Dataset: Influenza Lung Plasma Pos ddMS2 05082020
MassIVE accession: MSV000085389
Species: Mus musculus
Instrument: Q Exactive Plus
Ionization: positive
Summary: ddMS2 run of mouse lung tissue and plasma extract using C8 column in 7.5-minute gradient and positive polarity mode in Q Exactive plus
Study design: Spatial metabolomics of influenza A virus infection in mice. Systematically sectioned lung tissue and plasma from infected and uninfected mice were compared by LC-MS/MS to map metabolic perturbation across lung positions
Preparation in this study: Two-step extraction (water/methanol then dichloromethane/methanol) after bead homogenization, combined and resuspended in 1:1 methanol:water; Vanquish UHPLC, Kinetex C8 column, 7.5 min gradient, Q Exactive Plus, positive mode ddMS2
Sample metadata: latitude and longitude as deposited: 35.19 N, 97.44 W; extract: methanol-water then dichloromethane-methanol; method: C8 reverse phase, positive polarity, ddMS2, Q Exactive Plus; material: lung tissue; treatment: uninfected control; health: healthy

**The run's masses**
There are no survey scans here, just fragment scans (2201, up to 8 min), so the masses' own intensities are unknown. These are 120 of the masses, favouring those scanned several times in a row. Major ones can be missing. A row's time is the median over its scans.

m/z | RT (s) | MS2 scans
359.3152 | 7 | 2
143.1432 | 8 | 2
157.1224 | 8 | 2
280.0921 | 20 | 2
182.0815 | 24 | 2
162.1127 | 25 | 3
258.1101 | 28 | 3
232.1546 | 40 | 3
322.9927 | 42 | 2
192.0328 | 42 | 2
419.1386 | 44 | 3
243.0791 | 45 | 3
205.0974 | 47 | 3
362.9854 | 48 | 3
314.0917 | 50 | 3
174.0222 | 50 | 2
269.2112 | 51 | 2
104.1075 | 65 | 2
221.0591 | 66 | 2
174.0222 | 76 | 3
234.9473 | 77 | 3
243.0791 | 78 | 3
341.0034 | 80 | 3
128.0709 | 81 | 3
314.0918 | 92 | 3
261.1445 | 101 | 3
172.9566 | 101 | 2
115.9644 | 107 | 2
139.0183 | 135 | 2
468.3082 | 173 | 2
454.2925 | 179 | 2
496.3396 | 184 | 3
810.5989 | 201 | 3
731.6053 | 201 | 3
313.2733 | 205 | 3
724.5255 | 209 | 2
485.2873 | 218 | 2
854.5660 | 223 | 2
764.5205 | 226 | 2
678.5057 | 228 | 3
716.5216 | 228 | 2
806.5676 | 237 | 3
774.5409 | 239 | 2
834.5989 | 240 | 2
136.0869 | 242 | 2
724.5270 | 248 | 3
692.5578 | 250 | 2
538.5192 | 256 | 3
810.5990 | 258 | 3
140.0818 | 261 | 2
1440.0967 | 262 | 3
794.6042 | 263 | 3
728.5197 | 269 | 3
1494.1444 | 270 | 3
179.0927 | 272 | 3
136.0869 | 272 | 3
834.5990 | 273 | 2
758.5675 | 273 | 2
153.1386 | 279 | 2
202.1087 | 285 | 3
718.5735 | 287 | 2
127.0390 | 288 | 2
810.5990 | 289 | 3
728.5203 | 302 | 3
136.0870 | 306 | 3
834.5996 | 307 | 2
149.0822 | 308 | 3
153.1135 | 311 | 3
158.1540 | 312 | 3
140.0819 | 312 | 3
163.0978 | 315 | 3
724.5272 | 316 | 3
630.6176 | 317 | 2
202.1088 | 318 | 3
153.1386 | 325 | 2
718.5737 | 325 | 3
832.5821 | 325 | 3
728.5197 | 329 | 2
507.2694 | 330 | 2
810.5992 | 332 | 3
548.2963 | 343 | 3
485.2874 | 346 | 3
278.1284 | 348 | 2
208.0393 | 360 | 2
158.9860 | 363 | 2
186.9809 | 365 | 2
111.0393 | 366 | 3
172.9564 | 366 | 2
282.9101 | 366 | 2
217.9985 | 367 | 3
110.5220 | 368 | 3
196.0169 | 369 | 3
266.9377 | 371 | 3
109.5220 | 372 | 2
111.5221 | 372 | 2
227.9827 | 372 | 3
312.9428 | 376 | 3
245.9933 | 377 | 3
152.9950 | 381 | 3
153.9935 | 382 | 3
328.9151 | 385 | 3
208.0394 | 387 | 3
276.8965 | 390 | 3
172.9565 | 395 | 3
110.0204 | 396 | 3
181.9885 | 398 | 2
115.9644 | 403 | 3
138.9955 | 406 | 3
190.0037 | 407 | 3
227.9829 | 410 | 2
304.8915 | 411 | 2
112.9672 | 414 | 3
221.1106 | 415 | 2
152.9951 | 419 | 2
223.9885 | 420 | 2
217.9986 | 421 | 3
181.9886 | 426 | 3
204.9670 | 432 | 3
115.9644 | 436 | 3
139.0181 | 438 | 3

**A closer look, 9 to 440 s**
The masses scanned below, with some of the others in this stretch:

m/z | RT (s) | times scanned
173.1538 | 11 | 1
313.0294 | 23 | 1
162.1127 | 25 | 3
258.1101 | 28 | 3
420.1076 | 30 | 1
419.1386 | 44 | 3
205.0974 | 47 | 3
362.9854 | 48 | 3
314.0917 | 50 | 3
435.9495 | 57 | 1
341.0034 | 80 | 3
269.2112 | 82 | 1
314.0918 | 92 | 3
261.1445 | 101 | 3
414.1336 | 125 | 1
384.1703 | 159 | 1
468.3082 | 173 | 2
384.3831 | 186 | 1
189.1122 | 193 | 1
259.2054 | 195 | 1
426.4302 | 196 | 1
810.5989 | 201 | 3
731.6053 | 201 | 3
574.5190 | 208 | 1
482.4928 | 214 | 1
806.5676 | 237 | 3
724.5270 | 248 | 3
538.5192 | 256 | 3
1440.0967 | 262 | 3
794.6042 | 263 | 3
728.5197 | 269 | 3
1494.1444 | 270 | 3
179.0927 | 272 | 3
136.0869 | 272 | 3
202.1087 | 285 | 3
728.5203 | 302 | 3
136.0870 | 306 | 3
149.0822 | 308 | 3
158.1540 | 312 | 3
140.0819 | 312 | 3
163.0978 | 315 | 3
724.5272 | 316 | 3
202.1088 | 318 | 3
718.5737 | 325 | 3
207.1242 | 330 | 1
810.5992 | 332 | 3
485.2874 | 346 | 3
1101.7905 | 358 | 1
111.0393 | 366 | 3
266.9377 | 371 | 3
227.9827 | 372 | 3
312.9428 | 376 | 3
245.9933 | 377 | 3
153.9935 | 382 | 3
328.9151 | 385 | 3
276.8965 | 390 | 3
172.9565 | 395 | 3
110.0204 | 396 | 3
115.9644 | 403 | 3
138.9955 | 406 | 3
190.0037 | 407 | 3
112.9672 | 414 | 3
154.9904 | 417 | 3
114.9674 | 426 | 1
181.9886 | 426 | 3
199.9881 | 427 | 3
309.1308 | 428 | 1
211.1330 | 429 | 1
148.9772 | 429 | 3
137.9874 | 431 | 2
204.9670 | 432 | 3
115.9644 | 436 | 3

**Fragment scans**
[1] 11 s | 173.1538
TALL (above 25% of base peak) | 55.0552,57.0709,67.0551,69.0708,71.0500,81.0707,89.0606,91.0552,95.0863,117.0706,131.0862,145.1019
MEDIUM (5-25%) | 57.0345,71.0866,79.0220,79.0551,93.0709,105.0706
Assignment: Composition C10H21O2+; not identified further. Confidence 1.00.
Fragment ions: 95.0863 = C7H11+; 93.0709 = C7H9+; 81.0707 = C6H9+; 79.0551 = C6H7+; 71.0866 = C5H11+ loss of C5H10O2; 71.0500 = C4H7O+ loss of C6H14O; 69.0708 = C5H9+ loss of C5H12O2; 67.0551 = C5H7+; 57.0709 = C4H9+ loss of C6H12O2; 57.0345 = C3H5O+ loss of C7H16O; 55.0552 = C4H7+ loss of C6H14O2

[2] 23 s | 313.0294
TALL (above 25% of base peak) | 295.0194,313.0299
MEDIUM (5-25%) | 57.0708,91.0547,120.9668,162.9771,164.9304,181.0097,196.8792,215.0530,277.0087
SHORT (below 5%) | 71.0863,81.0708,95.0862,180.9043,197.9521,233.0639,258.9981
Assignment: Likely formula C7H15O10P ([M+Na]+, ion C7H15NaO10P+). Confidence 0.92.
Fragment ions: 313.0299 = C7H15NaO10P+ (precursor); 295.0194 = C7H13NaO9P+ loss of H2O; 233.0639 = C7H14NaO7+ loss of HPO3; 215.0530 = C7H12NaO6+ loss of H3PO4; 162.9771 = C2H5NaO5P+ loss of C5H10O5; 91.0547 = C7H7+; 81.0708 = C6H9+; 71.0863 = C5H11+; 57.0708 = C4H9+
Structure candidates for C7H15O10P [M+Na]+, most likely first: O=P(O)(O)OCC1OC(O)(CO)C(O)C(O)C1O 0.08; Sedoheptulose 7-phosphate, O=C(CO)C(O)C(O)C(O)C(O)COP(=O)(O)O 0.07; glycero-manno-heptose 7-phosphate, O=P(O)(O)OCC(O)C1OC(O)C(O)C(O)C1O 0.03; something else 0.82

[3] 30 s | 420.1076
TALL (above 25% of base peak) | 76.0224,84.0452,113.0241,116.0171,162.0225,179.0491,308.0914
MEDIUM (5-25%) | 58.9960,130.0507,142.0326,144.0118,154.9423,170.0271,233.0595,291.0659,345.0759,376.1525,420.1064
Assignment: Likely formula C15H21N3O9S ([M+H]+, ion C15H22N3O9S+). Confidence 0.87.
Fragment ions: 420.1064 = C15H22N3O9S+ (precursor); 345.0759 = C13H17N2O7S+ loss of C2H5NO2; 308.0914 = C10H18N3O6S+ loss of C5H4O3; 291.0659 = C10H15N2O6S+ loss of C5H7NO3; 233.0595 = C8H13N2O4S+ loss of C7H9NO5; 179.0491 = C5H11N2O3S+; 170.0271 = C7H8NO2S+; 162.0225 = C5H8NO3S+; 144.0118 = C5H6NO2S+; 142.0326 = C6H8NOS+; 130.0507 = C5H8NO3+; 116.0171 = C4H6NOS+; 113.0241 = C5H5O3+; 84.0452 = C4H6NO+; 76.0224 = C2H6NS+; 58.9960 = C2H3S+

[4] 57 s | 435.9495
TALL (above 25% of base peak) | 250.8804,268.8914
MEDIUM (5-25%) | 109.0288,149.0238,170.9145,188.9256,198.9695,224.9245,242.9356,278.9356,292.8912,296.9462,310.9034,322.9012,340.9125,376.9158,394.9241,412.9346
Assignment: Likely inorganic or metal-containing ion. Confidence 0.80.

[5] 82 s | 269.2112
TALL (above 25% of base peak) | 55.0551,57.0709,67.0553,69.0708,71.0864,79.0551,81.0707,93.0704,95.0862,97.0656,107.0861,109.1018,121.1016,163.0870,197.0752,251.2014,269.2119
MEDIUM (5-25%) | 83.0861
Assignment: Composition C16H29O3+; not identified further. Confidence 0.97.
Fragment ions: 269.2119 = C16H29O3+ (precursor); 251.2014 = C16H27O2+ loss of H2O; 121.1016 = C9H13+ loss of C7H16O3; 109.1018 = C8H13+ loss of C8H16O3; 107.0861 = C8H11+ loss of C8H18O3; 97.0656 = C6H9O+ loss of C10H20O2; 95.0862 = C7H11+ loss of C9H18O3; 93.0704 = C7H9+ loss of C9H20O3; 83.0861 = C6H11+ loss of C10H18O3; 81.0707 = C6H9+ loss of C10H20O3; 79.0551 = C6H7+ loss of C10H22O3; 71.0864 = C5H11+ loss of C11H18O3; 69.0708 = C5H9+; 67.0553 = C5H7+; 57.0709 = C4H9+; 55.0551 = C4H7+

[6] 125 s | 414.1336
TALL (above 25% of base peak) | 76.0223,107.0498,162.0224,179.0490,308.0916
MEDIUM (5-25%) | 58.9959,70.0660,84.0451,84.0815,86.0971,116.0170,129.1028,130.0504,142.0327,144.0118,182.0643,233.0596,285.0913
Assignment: S-(4-Hydroxybenzyl)glutathione, C17H23N3O7S, [M+H]+, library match (level 2). SMILES OC(=O)CNC(=O)C(CSCc1ccc(O)cc1)NC(=O)CCC(N)C(=O)O Could also be C=CC=CC=CC(=O)NC(CCC(=O)NC(CS)C(=O)NCC(=O)O)C(=O)O.
Fragment ions: 308.0916 = C10H18N3O6S+ loss of C7H6O; 285.0913 = C12H17N2O4S+ loss of C5H7NO3; 182.0643 = C9H12NOS+; 179.0490 = C5H11N2O3S+; 162.0224 = C5H8NO3S+; 144.0118 = C5H6NO2S+; 142.0327 = C6H8NOS+; 130.0504 = C5H8NO3+; 116.0170 = C4H6NOS+; 107.0498 = C7H7O+; 84.0451 = C4H6NO+; 76.0223 = C2H6NS+; 58.9959 = C2H3S+

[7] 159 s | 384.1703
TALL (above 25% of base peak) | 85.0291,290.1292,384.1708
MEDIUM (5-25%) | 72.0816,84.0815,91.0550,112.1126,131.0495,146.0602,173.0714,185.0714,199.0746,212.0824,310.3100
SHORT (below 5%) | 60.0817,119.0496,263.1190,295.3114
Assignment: Ranked ion formulas (unconfirmed): C24H22N3O2+ 0.54. Top candidate: [M+H]+ of C24H21N3O2. If C24H22N3O2+: peaks explained: 290.1292 C18H16N3O+, 263.1190 C17H15N2O+, 212.0824 C12H10N3O+, 185.0714 C11H9N2O+, 173.0714 C10H9N2O+, 146.0602 C9H8NO+, 131.0495 C9H7O+, 119.0496 C8H7O+, 91.0550 C7H7+, 85.0291 C4H5O2+, 84.0815 C5H10N+, 72.0816 C4H10N+, 60.0817 C3H10N+.

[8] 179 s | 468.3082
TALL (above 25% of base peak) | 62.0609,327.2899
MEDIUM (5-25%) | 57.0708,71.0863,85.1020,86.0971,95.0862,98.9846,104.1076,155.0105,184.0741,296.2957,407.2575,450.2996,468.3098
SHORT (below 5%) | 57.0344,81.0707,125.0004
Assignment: Composition C22H47NO7P+; not identified further. Confidence 1.00.
Fragment ions: 468.3098 = C22H47NO7P+ (precursor); 450.2996 = C22H45NO6P+ loss of H2O; 407.2575 = C20H40O6P+ loss of C2H7NO; 327.2899 = C20H39O3+ loss of C2H8NO4P; 296.2957 = C19H38NO+ loss of C3H9O6P; 184.0741 = C5H15NO4P+; 155.0105 = C3H8O5P+; 125.0004 = C2H6O4P+; 104.1076 = C5H14NO+; 98.9846 = H4O4P+; 95.0862 = C7H11+; 86.0971 = C5H12N+; 85.1020 = C6H13+; 81.0707 = C6H9+; 71.0863 = C5H11+; 62.0609 = C2H8NO+; 57.0708 = C4H9+; 57.0344 = C3H5O+

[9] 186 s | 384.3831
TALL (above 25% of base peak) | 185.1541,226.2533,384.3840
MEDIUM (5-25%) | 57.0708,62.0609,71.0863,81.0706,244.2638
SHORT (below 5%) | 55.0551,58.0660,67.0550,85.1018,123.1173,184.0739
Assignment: Likely formula C24H49NO2 ([M+H]+, ion C24H50NO2+). Confidence 0.98.
Fragment ions: 384.3840 = C24H50NO2+ (precursor); 244.2638 = C15H34NO+ loss of C9H16O; 226.2533 = C15H32N+ loss of C9H18O2; 185.1541 = C11H21O2+ loss of C13H29N; 85.1018 = C6H13+; 81.0706 = C6H9+; 71.0863 = C5H11+; 67.0550 = C5H7+; 62.0609 = C2H8NO+; 57.0708 = C4H9+
Structure candidates for C24H49NO2 [M+H]+, most likely first: CCCCCCCCCCCCCNCCOC(=O)CCCCCCCC (in silico) 0.13; something else 0.87

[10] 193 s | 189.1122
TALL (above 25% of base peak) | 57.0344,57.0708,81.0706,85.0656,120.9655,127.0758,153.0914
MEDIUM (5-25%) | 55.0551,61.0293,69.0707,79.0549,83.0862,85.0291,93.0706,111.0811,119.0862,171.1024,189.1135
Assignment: Composition C9H17O4+; not identified further. Possibly formed in the source. Confidence 0.99.
Fragment ions: 189.1135 = C9H17O4+ (precursor); 171.1024 = C9H15O3+ loss of H2O; 153.0914 = C9H13O2+ loss of 2 H2O; 127.0758 = C7H11O2+ loss of C2H6O2; 111.0811 = C7H11O+ loss of C2H6O3; 93.0706 = C7H9+; 85.0656 = C5H9O+ loss of C4H8O3; 85.0291 = C4H5O2+ loss of C5H12O2; 83.0862 = C6H11+ loss of C3H6O4; 81.0706 = C6H9+ loss of C3H8O4; 79.0549 = C6H7+; 69.0707 = C5H9+ loss of C4H8O4; 61.0293 = C2H5O2+ loss of C7H12O2; 57.0708 = C4H9+ loss of C5H8O4; 57.0344 = C3H5O+ loss of C6H12O3; 55.0551 = C4H7+ loss of C5H10O4

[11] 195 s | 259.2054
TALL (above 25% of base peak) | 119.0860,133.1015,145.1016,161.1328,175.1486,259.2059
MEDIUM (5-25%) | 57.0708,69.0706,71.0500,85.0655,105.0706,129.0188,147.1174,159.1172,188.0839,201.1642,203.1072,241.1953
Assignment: Composition C18H27O+; not identified further. Confidence 1.00.
Fragment ions: 259.2059 = C18H27O+ (precursor); 241.1953 = C18H25+ loss of H2O; 201.1642 = C15H21+ loss of C3H6O; 175.1486 = C13H19+ loss of C5H8O; 161.1328 = C12H17+ loss of C6H10O; 159.1172 = C12H15+ loss of C6H12O; 147.1174 = C11H15+ loss of C7H12O; 145.1016 = C11H13+ loss of C7H14O; 133.1015 = C10H13+ loss of C8H14O; 119.0860 = C9H11+ loss of C9H16O; 105.0706 = C8H9+ loss of C10H18O; 85.0655 = C5H9O+ loss of C13H18; 71.0500 = C4H7O+ loss of C14H20; 69.0706 = C5H9+ loss of C13H18O; 57.0708 = C4H9+

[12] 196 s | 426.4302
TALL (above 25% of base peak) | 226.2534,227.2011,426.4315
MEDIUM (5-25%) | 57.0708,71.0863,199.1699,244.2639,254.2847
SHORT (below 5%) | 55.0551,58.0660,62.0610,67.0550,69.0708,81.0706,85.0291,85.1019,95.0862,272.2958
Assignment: Composition C27H56NO2+; not identified further. Confidence 0.99.
Fragment ions: 426.4315 = C27H56NO2+ (precursor); 272.2958 = C17H38NO+ loss of C10H18O; 254.2847 = C17H36N+ loss of C10H20O2; 244.2639 = C15H34NO+ loss of C12H22O; 227.2011 = C14H27O2+ loss of C13H29N; 226.2534 = C15H32N+; 199.1699 = C12H23O2+; 95.0862 = C7H11+; 85.1019 = C6H13+; 85.0291 = C4H5O2+; 81.0706 = C6H9+; 71.0863 = C5H11+; 67.0550 = C5H7+; 62.0610 = C2H8NO+; 58.0660 = C3H8N+; 57.0708 = C4H9+

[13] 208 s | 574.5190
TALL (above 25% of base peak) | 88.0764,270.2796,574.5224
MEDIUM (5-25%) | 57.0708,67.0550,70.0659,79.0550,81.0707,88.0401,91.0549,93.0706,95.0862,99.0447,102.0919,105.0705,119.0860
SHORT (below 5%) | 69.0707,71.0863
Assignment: Formula only (level 4): ion C37H68NO3+; adduct uncertain.
Fragment ions: 574.5224 = C37H68NO3+ (precursor); 270.2796 = C17H36NO+; 119.0860 = C9H11+; 105.0705 = C8H9+; 102.0919 = C5H12NO+; 99.0447 = C5H7O2+; 95.0862 = C7H11+; 93.0706 = C7H9+; 91.0549 = C7H7+; 88.0764 = C4H10NO+; 88.0401 = C3H6NO2+; 81.0707 = C6H9+; 79.0550 = C6H7+; 71.0863 = C5H11+; 70.0659 = C4H8N+; 69.0707 = C5H9+; 67.0550 = C5H7+; 57.0708 = C4H9+

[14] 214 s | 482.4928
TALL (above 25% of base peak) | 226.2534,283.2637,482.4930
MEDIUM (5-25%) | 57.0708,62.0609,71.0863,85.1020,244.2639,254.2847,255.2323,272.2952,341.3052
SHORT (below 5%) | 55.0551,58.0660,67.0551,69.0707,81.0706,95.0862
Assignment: Composition C31H64NO2+; not identified further. Confidence 0.98.
Fragment ions: 482.4930 = C31H64NO2+ (precursor); 283.2637 = C18H35O2+ loss of C13H29N; 272.2952 = C17H38NO+; 255.2323 = C16H31O2+; 254.2847 = C17H36N+; 244.2639 = C15H34NO+; 226.2534 = C15H32N+; 95.0862 = C7H11+; 85.1020 = C6H13+; 81.0706 = C6H9+; 71.0863 = C5H11+; 69.0707 = C5H9+; 67.0551 = C5H7+; 62.0609 = C2H8NO+; 58.0660 = C3H8N+; 57.0708 = C4H9+; 55.0551 = C4H7+

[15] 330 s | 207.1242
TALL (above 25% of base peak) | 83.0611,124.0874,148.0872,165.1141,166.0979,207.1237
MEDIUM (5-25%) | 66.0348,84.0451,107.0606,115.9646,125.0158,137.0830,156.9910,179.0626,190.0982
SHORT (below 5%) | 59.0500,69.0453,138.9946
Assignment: Level 3: C10H11N3O | [M+NH4]+ | CC1CC=NN1C(=O)c1cccnc1 or isomer The spectrum does not separate it from Azolimine (Cn1c(O)cn(-c2ccccc2)c1=N).
Fragment ions: 207.1237 = C10H15N4O+ (precursor); 166.0979 = C8H12N3O+ loss of C2H3N; 165.1141 = C8H13N4+ loss of C2H2O; 148.0872 = C8H10N3+ loss of C2H5NO; 124.0874 = C6H10N3+ loss of C4H5NO; 84.0451 = C4H6NO+ loss of C6H9N3; 83.0611 = C4H7N2+ loss of C6H8N2O; 66.0348 = C4H4N+ loss of C6H11N3O

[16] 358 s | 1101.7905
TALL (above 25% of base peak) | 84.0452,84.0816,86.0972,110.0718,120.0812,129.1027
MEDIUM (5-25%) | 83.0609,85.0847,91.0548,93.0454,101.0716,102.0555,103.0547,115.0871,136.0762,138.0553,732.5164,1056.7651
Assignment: Small ions: 120.0812 C8H10N+, 115.0871 C5H11N2O+, 110.0718 C5H8N3+, 103.0547 C8H7+, 102.0555 C4H8NO2+, 101.0716 C4H9N2O+, 93.0454 C5H5N2+, 91.0548 C7H7+, 86.0972 C5H12N+, 84.0816 C5H10N+, 84.0452 C4H6NO+, 83.0609 C4H7N2+. Commonly read as 120.0812 (phenylalanine immonium), 110.0718 (histidine immonium), 91.0548 (benzyl or tropylium), though other structures fit.

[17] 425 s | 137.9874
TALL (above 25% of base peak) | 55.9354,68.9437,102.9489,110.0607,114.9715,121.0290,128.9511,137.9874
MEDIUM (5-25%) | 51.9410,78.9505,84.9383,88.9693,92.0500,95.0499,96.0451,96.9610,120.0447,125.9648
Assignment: Likely inorganic or metal-containing ion. Confidence 0.80.

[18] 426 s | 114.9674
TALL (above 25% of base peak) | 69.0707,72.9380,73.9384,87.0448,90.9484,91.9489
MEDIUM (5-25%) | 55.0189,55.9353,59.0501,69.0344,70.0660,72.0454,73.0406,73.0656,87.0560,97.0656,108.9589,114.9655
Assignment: Unknown.

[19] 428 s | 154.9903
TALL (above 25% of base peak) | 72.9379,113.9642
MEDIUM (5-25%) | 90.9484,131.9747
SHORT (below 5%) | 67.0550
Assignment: Likely inorganic or metal-containing ion. Confidence 0.80.

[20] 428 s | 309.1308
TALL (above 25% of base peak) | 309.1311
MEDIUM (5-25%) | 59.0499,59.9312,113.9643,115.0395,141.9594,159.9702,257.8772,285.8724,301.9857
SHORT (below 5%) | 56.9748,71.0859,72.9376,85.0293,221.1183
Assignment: Tentative composition C14H22NaO6+. This ion alone may not settle the call.

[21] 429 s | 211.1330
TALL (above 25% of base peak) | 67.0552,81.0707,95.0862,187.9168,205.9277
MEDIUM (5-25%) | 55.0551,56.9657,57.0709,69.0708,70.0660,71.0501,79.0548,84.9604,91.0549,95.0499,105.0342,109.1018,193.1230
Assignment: Precursor loses H2O to 193.1230. Small ions: 109.1018 C8H13+, 95.0862 C7H11+, 95.0499 C6H7O+, 91.0549 C7H7+, 81.0707 C6H9+, 79.0548 C6H7+, 71.0501 C4H7O+, 69.0708 C5H9+, 67.0552 C5H7+, 57.0709 C4H9+, 55.0551 C4H7+.

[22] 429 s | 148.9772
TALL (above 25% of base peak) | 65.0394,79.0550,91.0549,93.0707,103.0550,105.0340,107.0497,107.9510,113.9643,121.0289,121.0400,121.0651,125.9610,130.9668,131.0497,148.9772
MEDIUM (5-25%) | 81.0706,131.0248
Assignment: Precursor loses H2O to 130.9668.

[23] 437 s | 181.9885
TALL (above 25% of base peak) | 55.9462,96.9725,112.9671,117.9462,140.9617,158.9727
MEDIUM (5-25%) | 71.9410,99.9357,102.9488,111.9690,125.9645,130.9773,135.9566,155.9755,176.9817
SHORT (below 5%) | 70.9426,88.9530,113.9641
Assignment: Likely inorganic or metal-containing ion. Confidence 0.80.

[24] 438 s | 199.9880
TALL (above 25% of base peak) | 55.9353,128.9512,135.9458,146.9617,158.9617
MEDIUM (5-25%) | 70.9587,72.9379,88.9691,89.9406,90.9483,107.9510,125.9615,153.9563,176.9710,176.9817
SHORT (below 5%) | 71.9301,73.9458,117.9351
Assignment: Likely inorganic or metal-containing ion. Confidence 0.80.

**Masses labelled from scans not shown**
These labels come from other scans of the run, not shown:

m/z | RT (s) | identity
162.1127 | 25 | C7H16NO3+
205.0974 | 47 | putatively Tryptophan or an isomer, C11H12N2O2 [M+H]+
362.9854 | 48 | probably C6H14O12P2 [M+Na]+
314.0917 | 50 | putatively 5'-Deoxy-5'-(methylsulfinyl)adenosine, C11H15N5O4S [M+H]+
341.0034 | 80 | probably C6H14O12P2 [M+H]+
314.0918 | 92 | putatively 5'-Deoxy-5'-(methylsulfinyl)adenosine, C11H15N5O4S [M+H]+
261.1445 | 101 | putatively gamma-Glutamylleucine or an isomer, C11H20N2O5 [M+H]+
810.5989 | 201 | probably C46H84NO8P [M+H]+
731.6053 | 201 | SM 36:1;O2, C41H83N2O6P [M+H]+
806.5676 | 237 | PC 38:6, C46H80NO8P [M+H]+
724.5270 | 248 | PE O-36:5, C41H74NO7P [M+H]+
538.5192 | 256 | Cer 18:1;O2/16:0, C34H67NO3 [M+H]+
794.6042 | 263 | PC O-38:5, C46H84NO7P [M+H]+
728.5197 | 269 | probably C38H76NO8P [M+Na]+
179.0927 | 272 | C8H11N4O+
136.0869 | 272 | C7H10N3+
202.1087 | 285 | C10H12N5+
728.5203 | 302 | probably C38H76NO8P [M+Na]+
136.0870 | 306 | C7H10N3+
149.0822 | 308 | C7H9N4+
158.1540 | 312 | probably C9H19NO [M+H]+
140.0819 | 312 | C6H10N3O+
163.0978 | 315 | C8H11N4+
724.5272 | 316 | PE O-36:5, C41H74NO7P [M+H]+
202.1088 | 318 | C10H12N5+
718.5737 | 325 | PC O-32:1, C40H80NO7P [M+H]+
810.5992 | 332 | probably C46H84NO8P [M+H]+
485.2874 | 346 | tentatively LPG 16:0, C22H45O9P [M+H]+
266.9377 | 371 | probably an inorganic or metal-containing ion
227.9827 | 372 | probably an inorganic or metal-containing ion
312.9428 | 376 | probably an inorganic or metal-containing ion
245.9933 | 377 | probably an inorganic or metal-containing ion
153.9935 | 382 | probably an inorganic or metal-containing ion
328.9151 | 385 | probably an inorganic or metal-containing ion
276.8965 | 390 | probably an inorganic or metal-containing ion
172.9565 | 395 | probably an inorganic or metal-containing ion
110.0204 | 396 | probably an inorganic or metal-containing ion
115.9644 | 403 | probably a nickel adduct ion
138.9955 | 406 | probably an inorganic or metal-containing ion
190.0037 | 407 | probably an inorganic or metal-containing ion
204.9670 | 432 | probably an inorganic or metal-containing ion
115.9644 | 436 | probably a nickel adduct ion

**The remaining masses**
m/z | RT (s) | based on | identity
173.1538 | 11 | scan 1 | C10H21O2+
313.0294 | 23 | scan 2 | probably C7H15O10P [M+Na]+
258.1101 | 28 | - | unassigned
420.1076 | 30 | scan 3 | probably C15H21N3O9S [M+H]+
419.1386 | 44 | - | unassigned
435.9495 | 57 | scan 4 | probably an inorganic or metal-containing ion
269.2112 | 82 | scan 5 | C16H29O3+
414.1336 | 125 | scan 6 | putatively S-(4-Hydroxybenzyl)glutathione or an isomer, C17H23N3O7S [M+H]+
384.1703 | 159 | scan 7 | unassigned
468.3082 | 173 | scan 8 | C22H47NO7P+
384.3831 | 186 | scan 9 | probably C24H49NO2 [M+H]+
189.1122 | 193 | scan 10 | C9H17O4+
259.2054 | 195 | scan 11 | C18H27O+
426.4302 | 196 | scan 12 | C27H56NO2+
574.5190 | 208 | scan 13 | C37H68NO3+
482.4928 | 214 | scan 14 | C31H64NO2+
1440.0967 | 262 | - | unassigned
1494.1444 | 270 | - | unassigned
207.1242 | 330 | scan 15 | tentatively CC1CC=NN1C(=O)c1cccnc1 or an isomer, C10H11N3O [M+NH4]+
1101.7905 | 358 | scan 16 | unassigned
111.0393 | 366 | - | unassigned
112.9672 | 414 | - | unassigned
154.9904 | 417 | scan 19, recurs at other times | probably an inorganic or metal-containing ion (perhaps background, or a peak's tail)
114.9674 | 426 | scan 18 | unassigned
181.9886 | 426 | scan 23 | probably an inorganic or metal-containing ion
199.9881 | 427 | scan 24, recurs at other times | probably an inorganic or metal-containing ion (perhaps background, or a peak's tail)
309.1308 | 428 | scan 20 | tentatively C14H22NaO6+
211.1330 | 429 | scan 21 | unassigned
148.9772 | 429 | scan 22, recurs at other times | unassigned (perhaps background, or a peak's tail)
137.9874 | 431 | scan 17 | probably an inorganic or metal-containing ion